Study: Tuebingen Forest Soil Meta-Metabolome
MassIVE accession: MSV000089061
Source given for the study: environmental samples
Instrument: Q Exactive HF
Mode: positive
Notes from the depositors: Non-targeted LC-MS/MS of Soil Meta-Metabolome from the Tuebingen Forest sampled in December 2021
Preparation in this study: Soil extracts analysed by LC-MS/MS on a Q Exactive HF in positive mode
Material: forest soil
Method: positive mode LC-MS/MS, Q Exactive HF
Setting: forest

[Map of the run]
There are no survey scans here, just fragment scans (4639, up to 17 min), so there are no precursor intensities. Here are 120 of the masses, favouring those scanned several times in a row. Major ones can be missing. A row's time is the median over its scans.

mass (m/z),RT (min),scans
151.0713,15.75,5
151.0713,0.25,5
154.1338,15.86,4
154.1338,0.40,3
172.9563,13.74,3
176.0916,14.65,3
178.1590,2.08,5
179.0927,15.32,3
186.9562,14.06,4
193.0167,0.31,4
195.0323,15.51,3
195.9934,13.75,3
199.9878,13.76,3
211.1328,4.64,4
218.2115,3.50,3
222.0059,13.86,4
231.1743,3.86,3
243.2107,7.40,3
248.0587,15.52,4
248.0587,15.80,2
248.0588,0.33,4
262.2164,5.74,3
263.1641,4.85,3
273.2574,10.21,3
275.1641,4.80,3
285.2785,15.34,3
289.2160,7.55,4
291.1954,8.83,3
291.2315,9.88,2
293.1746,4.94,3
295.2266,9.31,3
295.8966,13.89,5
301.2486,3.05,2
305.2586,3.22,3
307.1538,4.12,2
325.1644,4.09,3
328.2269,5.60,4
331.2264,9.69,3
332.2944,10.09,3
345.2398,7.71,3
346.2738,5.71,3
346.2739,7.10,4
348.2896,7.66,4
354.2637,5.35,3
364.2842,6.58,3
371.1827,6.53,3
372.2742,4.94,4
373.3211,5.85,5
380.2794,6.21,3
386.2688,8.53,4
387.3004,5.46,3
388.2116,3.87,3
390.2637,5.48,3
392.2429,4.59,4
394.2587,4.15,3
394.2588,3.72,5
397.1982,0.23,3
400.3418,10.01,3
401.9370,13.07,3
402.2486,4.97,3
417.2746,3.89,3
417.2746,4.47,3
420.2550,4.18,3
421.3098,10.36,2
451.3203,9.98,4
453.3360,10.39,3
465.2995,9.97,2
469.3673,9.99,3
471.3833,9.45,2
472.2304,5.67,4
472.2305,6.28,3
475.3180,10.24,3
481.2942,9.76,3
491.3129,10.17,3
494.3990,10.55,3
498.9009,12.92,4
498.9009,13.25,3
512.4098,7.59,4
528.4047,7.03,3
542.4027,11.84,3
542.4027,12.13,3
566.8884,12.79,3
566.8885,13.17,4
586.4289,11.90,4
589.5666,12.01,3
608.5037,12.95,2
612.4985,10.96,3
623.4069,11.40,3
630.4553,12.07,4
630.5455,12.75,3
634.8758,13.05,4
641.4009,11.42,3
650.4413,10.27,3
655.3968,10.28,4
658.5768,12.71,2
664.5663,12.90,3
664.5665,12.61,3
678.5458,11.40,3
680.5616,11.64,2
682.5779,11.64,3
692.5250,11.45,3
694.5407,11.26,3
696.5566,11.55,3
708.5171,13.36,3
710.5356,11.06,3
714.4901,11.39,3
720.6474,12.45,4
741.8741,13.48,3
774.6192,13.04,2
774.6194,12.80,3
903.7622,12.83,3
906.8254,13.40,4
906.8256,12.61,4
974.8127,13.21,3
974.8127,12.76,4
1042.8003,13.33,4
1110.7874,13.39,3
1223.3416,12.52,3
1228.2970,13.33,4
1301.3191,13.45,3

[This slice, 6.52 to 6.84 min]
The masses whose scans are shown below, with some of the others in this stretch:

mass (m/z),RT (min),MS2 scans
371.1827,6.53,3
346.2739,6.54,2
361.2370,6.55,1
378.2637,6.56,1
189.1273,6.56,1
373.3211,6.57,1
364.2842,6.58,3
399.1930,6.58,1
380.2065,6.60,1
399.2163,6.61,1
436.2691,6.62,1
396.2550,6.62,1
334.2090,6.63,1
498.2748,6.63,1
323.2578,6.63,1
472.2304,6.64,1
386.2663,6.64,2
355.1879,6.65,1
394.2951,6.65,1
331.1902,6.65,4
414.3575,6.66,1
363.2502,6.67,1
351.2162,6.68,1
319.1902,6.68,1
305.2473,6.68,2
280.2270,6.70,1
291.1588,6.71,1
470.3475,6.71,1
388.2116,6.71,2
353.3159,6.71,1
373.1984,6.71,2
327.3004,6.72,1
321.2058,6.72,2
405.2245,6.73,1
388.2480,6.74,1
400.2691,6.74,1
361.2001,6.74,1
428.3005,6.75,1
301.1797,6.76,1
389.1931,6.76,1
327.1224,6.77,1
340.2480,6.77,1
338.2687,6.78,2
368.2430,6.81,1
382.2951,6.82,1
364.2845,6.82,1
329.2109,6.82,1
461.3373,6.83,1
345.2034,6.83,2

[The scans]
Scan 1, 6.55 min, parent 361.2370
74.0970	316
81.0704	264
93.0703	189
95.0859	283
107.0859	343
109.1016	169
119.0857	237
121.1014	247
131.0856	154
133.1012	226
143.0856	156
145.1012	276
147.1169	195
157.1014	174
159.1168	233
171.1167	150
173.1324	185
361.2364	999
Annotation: Composition C22H33O4+; not identified further. Another ion of the same compound would help confirm this.
Fragment ions: 361.2364 C22H33O4+ precursor | 171.1167 C13H15+ | 157.1014 C12H13+ | 143.0856 C11H11+ | 119.0857 C9H11+ | 109.1016 C8H13+ | 107.0859 C8H11+ | 95.0859 C7H11+ | 93.0703 C7H9+ | 81.0704 C6H9+

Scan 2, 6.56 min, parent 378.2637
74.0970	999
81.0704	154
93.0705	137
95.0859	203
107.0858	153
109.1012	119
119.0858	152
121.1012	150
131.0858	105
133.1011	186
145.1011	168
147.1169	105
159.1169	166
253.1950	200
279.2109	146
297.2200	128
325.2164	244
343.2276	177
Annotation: Composition C22H36NO4+; not identified further.
Fragment ions: 343.2276 C22H31O3+ | 325.2164 C22H29O2+ | 279.2109 C21H27+ | 253.1950 C19H25+ | 119.0858 C9H11+ | 109.1012 C8H13+ | 107.0858 C8H11+ | 95.0859 C7H11+ | 93.0705 C7H9+ | 81.0704 C6H9+

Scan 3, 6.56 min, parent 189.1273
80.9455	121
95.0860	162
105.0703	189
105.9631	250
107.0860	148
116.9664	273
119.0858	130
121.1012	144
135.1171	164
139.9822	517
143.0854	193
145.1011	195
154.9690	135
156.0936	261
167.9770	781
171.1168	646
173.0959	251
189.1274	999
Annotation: Best ion formula, uncertain: C13H17O+.
Fragment ions: 189.1274 C13H17O+ precursor | 173.0959 C12H13O+ | 171.1168 C13H15+ | 156.0936 C12H12+• | 143.0854 C11H11+ | 119.0858 C9H11+ | 107.0860 C8H11+ | 105.0703 C8H9+ | 95.0860 C7H11+

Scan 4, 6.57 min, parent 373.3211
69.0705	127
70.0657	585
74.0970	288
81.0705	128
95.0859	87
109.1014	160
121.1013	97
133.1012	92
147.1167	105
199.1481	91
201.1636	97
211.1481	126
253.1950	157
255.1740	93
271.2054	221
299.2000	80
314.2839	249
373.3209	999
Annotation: Formula candidates: C24H41N2O+, score 0.64. Top candidate: [M+H]+ of C24H40N2O. Under C24H41N2O+: assigned ions: 314.2839 C22H36N+, 271.2054 C19H27O+, 201.1636 C15H21+, 199.1481 C15H19+, 109.1014 C8H13+, 95.0859 C7H11+, 81.0705 C6H9+, 74.0970 C4H12N+, 70.0657 C4H8N+, 69.0705 C5H9+. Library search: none.

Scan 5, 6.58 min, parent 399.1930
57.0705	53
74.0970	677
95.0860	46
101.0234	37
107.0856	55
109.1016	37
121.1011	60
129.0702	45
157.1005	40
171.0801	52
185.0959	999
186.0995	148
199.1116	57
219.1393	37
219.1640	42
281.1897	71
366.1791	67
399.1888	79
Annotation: C22H32KO4+; most likely C22H32O4 as [M+K]+. No structure assigned. Another ion of the same compound would help confirm this.
Fragment ions: 281.1897 C20H25O+ | 199.1116 C14H15O+ | 185.0959 C13H13O+ | 171.0801 C12H11O+ | 157.1005 C12H13+ | 129.0702 C10H9+ | 107.0856 C8H11+ | 95.0860 C7H11+ | 57.0705 C4H9+

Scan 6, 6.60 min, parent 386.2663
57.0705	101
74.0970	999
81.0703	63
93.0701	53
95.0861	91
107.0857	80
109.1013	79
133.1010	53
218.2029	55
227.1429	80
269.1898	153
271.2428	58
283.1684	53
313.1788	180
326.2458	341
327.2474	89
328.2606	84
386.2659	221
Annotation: C22H37NNaO3+; most likely C22H37NO3 as [M+Na]+. No structure assigned. This scan alone may not settle the call.
Fragment ions: 386.2659 C22H37NNaO3+ precursor | 328.2606 C20H35NNaO+ | 326.2458 C20H33NNaO+ | 313.1788 C18H26NaO3+ | 271.2428 C20H31+ | 269.1898 C19H25O+ | 109.1013 C8H13+ | 107.0857 C8H11+ | 95.0861 C7H11+ | 93.0701 C7H9+ | 81.0703 C6H9+ | 74.0970 C4H12N+ | 57.0705 C4H9+

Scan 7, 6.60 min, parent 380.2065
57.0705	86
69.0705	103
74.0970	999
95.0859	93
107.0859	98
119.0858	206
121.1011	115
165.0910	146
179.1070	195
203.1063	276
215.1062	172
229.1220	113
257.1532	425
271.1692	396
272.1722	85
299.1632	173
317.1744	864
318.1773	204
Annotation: Composition C20H30NO6+; not identified further.
Fragment ions: 317.1744 C19H25O4+ | 271.1692 C18H23O2+ | 257.1532 C17H21O2+ | 229.1220 C15H17O2+ | 215.1062 C14H15O2+ | 203.1063 C13H15O2+ | 179.1070 C11H15O2+ | 165.0910 C10H13O2+ | 119.0858 C9H11+ | 107.0859 C8H11+ | 95.0859 C7H11+ | 69.0705 C5H9+ | 57.0705 C4H9+

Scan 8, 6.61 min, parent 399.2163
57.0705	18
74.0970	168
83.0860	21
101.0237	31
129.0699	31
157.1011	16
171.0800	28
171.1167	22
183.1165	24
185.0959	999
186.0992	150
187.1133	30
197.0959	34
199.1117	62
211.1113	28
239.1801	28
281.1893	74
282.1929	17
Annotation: C24H31O5+; most likely C24H30O5 as [M+H]+. No structure assigned.
Fragment ions: 199.1117 C14H15O+ | 185.0959 C13H13O+
Chance of each structure: 0.11 C=C(C)c1ccc2c(c1)C(=O)CC1C(C)(COC(=O)CCC(=O)O)CCCC21C as [M+H]+ (in silico) | 0.10 Abiesadine r, CC(C)(O)c1ccc2c(c1)C(=O)CC1C(C)(COC(=O)CCC(=O)O)CCCC21C as [M+H-H2O]+ | 0.03 CC(=O)c1ccc2c(c1)C=CC1C(C)(CCOC(=O)CCC(=O)O)CCCC21C as [M+H]+ (in silico) | 0.76 something else

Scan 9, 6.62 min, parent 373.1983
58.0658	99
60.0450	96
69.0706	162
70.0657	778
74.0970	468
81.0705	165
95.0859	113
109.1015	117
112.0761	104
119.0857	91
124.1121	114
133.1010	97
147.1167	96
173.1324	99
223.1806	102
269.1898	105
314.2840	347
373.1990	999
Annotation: By mass alone: 124.1121 C8H14N+, 119.0857 C9H11+, 112.0761 C6H10NO+, 109.1015 C8H13+, 95.0859 C7H11+, 74.0970 C4H12N+. Formula: undetermined. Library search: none.

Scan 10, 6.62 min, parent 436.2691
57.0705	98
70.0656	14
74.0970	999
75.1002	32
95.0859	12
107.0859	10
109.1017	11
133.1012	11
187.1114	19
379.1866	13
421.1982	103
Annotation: Composition C24H38NO6+; not identified further. Class: Prenol lipids. This scan alone may not settle the call.
Fragment ions: 57.0705 C4H9+

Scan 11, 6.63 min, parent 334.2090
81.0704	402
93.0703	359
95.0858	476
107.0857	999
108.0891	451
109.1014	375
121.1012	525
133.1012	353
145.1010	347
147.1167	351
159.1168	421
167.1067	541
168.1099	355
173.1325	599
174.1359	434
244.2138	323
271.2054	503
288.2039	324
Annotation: C20H29O4+; most likely C20H28O4 as [M+H]+. No structure assigned. What was isolated is the M+1 isotope of that ion.

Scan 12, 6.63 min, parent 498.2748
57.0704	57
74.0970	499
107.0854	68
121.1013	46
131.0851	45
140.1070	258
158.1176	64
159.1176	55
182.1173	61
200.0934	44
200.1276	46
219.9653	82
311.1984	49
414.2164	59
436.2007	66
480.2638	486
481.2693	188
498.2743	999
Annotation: By mass alone: 158.1176 C8H16NO2+, 140.1070 C8H14NO+, 107.0854 C8H11+, 74.0970 C4H12N+, 57.0704 C4H9+. Formula: undetermined. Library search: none.

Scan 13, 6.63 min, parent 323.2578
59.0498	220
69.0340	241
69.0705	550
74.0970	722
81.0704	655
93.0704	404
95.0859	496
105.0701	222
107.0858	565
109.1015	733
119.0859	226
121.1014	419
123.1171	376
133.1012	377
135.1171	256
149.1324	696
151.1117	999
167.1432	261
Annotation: Composition C20H35O3+; not identified further.
Fragment ions: 167.1432 C11H19O+ | 151.1117 C10H15O+ | 149.1324 C11H17+ | 119.0859 C9H11+ | 109.1015 C8H13+ | 107.0858 C8H11+ | 105.0701 C8H9+ | 95.0859 C7H11+ | 93.0704 C7H9+ | 81.0704 C6H9+ | 69.0705 C5H9+ | 69.0340 C4H5O+ | 59.0498 C3H7O+

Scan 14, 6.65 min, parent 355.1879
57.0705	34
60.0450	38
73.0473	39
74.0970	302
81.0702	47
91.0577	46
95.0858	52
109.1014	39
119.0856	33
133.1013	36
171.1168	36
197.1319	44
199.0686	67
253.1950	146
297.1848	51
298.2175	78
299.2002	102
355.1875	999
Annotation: C20H28NaO4+; most likely C20H28O4 as [M+Na]+. No structure assigned.
Fragment ions: 355.1875 C20H28NaO4+ precursor | 297.1848 C20H25O2+ | 253.1950 C19H25+ | 197.1319 C15H17+ | 171.1168 C13H15+ | 119.0856 C9H11+ | 109.1014 C8H13+ | 95.0858 C7H11+ | 81.0702 C6H9+ | 57.0705 C4H9+

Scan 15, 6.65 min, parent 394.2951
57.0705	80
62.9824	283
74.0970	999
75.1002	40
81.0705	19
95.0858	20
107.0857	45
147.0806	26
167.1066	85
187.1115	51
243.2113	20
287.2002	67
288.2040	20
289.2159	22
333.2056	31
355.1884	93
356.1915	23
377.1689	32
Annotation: Composition C23H40NO4+; not identified further.
Fragment ions: 187.1115 C13H15O+ | 167.1066 C10H15O2+ | 107.0857 C8H11+ | 74.0970 C4H12N+ | 57.0705 C4H9+

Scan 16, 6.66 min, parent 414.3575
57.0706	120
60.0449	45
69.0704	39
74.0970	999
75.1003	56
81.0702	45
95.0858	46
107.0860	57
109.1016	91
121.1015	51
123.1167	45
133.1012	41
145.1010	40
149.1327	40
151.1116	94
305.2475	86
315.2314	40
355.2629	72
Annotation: Composition C24H48NO4+; not identified further.
Fragment ions: 151.1116 C10H15O+ | 109.1016 C8H13+ | 107.0860 C8H11+ | 95.0858 C7H11+ | 81.0702 C6H9+ | 74.0970 C4H12N+ | 60.0449 C2H6NO+ | 57.0706 C4H9+

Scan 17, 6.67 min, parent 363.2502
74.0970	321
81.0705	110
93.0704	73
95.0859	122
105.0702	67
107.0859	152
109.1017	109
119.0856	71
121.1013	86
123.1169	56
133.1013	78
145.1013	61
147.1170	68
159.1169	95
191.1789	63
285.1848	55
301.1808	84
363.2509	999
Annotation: C20H36NaO4+; most likely C20H36O4 as [M+Na]+. No structure assigned.
Fragment ions: 363.2509 C20H36NaO4+ precursor | 191.1789 C14H23+ | 119.0856 C9H11+ | 109.1017 C8H13+ | 107.0859 C8H11+ | 105.0702 C8H9+ | 95.0859 C7H11+ | 93.0704 C7H9+ | 81.0705 C6H9+

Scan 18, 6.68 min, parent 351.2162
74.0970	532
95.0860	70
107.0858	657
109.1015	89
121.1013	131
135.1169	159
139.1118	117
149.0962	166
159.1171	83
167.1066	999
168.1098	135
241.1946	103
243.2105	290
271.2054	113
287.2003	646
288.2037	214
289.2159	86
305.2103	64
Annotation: C20H31O5+; most likely C20H30O5 as [M+H]+. No structure assigned.
Fragment ions: 289.2159 C19H29O2+ | 287.2003 C19H27O2+ | 271.2054 C19H27O+ | 243.2105 C18H27+ | 241.1946 C18H25+ | 167.1066 C10H15O2+ | 149.0962 C10H13O+ | 139.1118 C9H15O+ | 109.1015 C8H13+ | 107.0858 C8H11+ | 95.0860 C7H11+

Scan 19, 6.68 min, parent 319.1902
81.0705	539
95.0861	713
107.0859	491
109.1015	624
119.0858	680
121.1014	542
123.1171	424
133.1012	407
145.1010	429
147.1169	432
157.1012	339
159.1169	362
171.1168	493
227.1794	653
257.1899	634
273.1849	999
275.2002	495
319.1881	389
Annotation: C19H27O4+; most likely C19H26O4 as [M+H]+. No structure assigned.
Fragment ions: 319.1881 C19H27O4+ precursor | 275.2002 C18H27O2+ | 273.1849 C18H25O2+ | 257.1899 C18H25O+ | 227.1794 C17H23+ | 171.1168 C13H15+ | 157.1012 C12H13+ | 119.0858 C9H11+ | 109.1015 C8H13+ | 107.0859 C8H11+ | 95.0861 C7H11+ | 81.0705 C6H9+

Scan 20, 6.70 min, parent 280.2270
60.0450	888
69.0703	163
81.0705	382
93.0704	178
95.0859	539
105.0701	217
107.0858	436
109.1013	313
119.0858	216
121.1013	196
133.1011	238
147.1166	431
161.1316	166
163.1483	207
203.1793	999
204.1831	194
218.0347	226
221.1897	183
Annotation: Composition C17H30NO2+; not identified further.
Fragment ions: 221.1897 C15H25O+ | 203.1793 C15H23+ | 163.1483 C12H19+ | 119.0858 C9H11+ | 109.1013 C8H13+ | 107.0858 C8H11+ | 105.0701 C8H9+ | 95.0859 C7H11+ | 93.0704 C7H9+ | 81.0705 C6H9+ | 69.0703 C5H9+ | 60.0450 C2H6NO+

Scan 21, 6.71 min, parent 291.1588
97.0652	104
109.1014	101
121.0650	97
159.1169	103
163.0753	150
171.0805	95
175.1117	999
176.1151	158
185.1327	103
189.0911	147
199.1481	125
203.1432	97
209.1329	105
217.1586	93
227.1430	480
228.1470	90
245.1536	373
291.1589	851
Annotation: Composition C17H23O4+; not identified further.
Fragment ions: 291.1589 C17H23O4+ precursor | 245.1536 C16H21O2+ | 227.1430 C16H19O+ | 217.1586 C15H21O+ | 209.1329 C16H17+ | 203.1432 C14H19O+ | 199.1481 C15H19+ | 189.0911 C12H13O2+ | 185.1327 C14H17+ | 175.1117 C12H15O+ | 171.0805 C12H11O+ | 163.0753 C10H11O2+ | 121.0650 C8H9O+ | 109.1014 C8H13+ | 97.0652 C6H9O+

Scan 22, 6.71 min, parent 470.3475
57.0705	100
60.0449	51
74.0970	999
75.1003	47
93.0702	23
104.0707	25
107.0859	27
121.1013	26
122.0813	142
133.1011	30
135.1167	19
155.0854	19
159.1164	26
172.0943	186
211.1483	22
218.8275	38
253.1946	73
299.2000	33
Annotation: Formula candidates: C26H48NO6+, score 0.70. Under C26H48NO6+: peaks explained: 253.1946 C19H25+, 57.0705 C4H9+. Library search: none.

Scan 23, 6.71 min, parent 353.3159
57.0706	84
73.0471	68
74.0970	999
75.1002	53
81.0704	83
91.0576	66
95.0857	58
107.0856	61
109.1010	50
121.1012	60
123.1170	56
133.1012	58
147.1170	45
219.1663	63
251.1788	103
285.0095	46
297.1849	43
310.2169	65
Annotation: Best ion formula, uncertain: C21H41N2O2+.
Fragment ions: 109.1010 C8H13+ | 107.0856 C8H11+ | 95.0857 C7H11+ | 81.0704 C6H9+ | 74.0970 C4H12N+ | 57.0706 C4H9+

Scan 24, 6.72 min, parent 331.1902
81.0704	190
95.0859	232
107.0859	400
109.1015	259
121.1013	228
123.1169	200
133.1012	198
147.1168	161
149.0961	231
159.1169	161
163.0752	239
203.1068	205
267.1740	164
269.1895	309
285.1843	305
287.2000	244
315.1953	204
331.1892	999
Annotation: Composition C20H27O4+; not identified further.
Fragment ions: 331.1892 C20H27O4+ precursor | 287.2000 C19H27O2+ | 269.1895 C19H25O+ | 267.1740 C19H23O+ | 203.1068 C13H15O2+ | 163.0752 C10H11O2+ | 149.0961 C10H13O+ | 109.1015 C8H13+ | 107.0859 C8H11+ | 95.0859 C7H11+ | 81.0704 C6H9+

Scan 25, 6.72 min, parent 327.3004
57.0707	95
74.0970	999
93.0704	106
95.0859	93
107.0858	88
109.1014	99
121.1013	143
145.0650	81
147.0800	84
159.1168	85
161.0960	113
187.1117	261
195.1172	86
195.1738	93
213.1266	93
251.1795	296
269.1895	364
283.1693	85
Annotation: Composition C19H39N2O2+; not identified further. This scan alone may not settle the call.
Fragment ions: 195.1738 C13H23O+ | 161.0960 C11H13O+ | 147.0800 C10H11O+ | 109.1014 C8H13+ | 107.0858 C8H11+ | 95.0859 C7H11+ | 93.0704 C7H9+ | 74.0970 C4H12N+ | 57.0707 C4H9+

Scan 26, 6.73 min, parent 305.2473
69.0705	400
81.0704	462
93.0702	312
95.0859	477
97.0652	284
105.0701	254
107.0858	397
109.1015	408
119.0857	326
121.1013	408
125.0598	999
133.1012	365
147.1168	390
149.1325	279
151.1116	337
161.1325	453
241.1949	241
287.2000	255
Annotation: C20H33O2+; most likely C20H32O2 as [M+H]+. No structure assigned.
Fragment ions: 241.1949 C18H25+ | 161.1325 C12H17+ | 151.1116 C10H15O+ | 149.1325 C11H17+ | 125.0598 C7H9O2+ | 119.0857 C9H11+ | 109.1015 C8H13+ | 107.0858 C8H11+ | 105.0701 C8H9+ | 97.0652 C6H9O+ | 95.0859 C7H11+ | 93.0702 C7H9+ | 81.0704 C6H9+ | 69.0705 C5H9+

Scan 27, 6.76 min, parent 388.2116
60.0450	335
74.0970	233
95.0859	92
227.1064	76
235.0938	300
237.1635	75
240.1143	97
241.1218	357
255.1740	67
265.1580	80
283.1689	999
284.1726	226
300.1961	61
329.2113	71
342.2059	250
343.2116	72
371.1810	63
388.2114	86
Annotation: C22H30NO5+; most likely C22H29NO5 as [M+H]+. No structure assigned. Class: Prenol lipids.
Fragment ions: 388.2114 C22H30NO5+ precursor | 342.2059 C21H28NO3+ | 329.2113 C21H29O3+ | 300.1961 C19H26NO2+ | 283.1689 C19H23O2+ | 255.1740 C18H23O+ | 241.1218 C16H17O2+ | 237.1635 C18H21+ | 227.1064 C15H15O2+ | 95.0859 C7H11+ | 74.0970 C4H12N+ | 60.0450 C2H6NO+

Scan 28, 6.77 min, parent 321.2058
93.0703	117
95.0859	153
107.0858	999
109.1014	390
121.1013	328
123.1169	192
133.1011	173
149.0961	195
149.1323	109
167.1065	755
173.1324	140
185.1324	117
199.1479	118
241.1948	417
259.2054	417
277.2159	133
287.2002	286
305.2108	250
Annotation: C19H29O4+; most likely C19H28O4 as [M+H]+. No structure assigned.
Fragment ions: 277.2159 C18H29O2+ | 259.2054 C18H27O+ | 241.1948 C18H25+ | 199.1479 C15H19+ | 185.1324 C14H17+ | 167.1065 C10H15O2+ | 149.1323 C11H17+ | 149.0961 C10H13O+ | 109.1014 C8H13+ | 107.0858 C8H11+ | 95.0859 C7H11+ | 93.0703 C7H9+

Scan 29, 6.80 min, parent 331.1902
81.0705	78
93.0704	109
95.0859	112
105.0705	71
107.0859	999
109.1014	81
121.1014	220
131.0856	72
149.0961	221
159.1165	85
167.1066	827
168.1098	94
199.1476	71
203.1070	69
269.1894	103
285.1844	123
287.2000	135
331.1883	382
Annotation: Composition C20H27O4+; not identified further.
Fragment ions: 331.1883 C20H27O4+ precursor | 285.1844 C19H25O2+ | 203.1070 C13H15O2+ | 199.1476 C15H19+ | 167.1066 C10H15O2+ | 149.0961 C10H13O+ | 109.1014 C8H13+ | 107.0859 C8H11+ | 105.0705 C8H9+ | 95.0859 C7H11+ | 93.0704 C7H9+ | 81.0705 C6H9+

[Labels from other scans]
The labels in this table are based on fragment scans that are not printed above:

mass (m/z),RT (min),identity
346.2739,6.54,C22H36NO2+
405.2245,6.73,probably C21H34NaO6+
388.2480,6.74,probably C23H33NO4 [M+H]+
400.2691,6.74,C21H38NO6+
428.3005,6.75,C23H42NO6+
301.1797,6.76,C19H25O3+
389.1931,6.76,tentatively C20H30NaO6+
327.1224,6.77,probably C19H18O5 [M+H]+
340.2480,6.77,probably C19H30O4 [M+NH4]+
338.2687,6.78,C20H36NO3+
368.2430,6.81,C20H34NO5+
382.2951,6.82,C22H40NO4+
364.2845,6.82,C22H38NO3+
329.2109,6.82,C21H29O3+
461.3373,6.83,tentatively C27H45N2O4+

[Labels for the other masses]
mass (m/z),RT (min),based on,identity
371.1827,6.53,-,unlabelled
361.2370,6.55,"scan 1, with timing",probably [M+H]+ of the molecule that gives 399.1930 (C22H32O4)
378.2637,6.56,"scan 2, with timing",probably [M+NH4]+ of the molecule that gives 399.1930 (C22H32O4)
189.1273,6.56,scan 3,tentatively C13H17O+
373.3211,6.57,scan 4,unlabelled
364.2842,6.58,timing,probably [M+H]+ of the molecule that gives 386.2663 (C22H37NO3)
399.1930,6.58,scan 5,probably C22H32O4 [M+K]+
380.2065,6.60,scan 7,C20H30NO6+
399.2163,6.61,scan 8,probably C24H30O5 [M+H]+
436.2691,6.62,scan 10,probably C24H38NO6+
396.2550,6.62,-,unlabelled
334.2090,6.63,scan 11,perhaps an isotope peak of C20H29O4+
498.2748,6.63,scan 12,unlabelled
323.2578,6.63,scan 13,C20H35O3+
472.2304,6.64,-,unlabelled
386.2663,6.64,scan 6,probably C22H37NO3 [M+Na]+
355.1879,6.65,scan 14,probably C20H28O4 [M+Na]+
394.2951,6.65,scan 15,C23H40NO4+
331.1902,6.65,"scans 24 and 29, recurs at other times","C20H27O4+ (perhaps background, or a peak's tail)"
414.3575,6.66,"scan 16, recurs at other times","C24H48NO4+ (perhaps background, or a peak's tail)"
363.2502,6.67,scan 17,probably C20H36O4 [M+Na]+
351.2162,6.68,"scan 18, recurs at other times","probably C20H30O5 [M+H]+ (perhaps background, or a peak's tail)"
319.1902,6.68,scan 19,probably C19H26O4 [M+H]+
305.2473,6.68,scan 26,probably C20H32O2 [M+H]+
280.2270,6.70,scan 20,C17H30NO2+
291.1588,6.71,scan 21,C17H23O4+
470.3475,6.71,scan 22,unlabelled
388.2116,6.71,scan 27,probably C22H29NO5 [M+H]+
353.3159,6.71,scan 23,tentatively C21H41N2O2+
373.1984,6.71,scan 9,unlabelled
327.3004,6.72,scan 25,probably C19H39N2O2+
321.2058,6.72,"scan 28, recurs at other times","probably C19H28O4 [M+H]+ (perhaps background, or a peak's tail)"
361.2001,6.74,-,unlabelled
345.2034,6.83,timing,probably [M+Na]+ of the molecule that gives 340.2480 (C19H30O4)

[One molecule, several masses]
- At 6.58 min, 3 masses probably come from one molecule, C22H32O4: 399.1930 [M+K]+, 361.2370 [M+H]+ and 378.2637 [M+NH4]+.
- At 6.64 min, 2 masses probably come from one molecule, C22H37NO3: 386.2663 [M+Na]+ and 364.2842 [M+H]+.
- At 6.77 min, 2 masses probably come from one molecule, C19H30O4: 340.2480 [M+NH4]+ and 345.2034 [M+Na]+.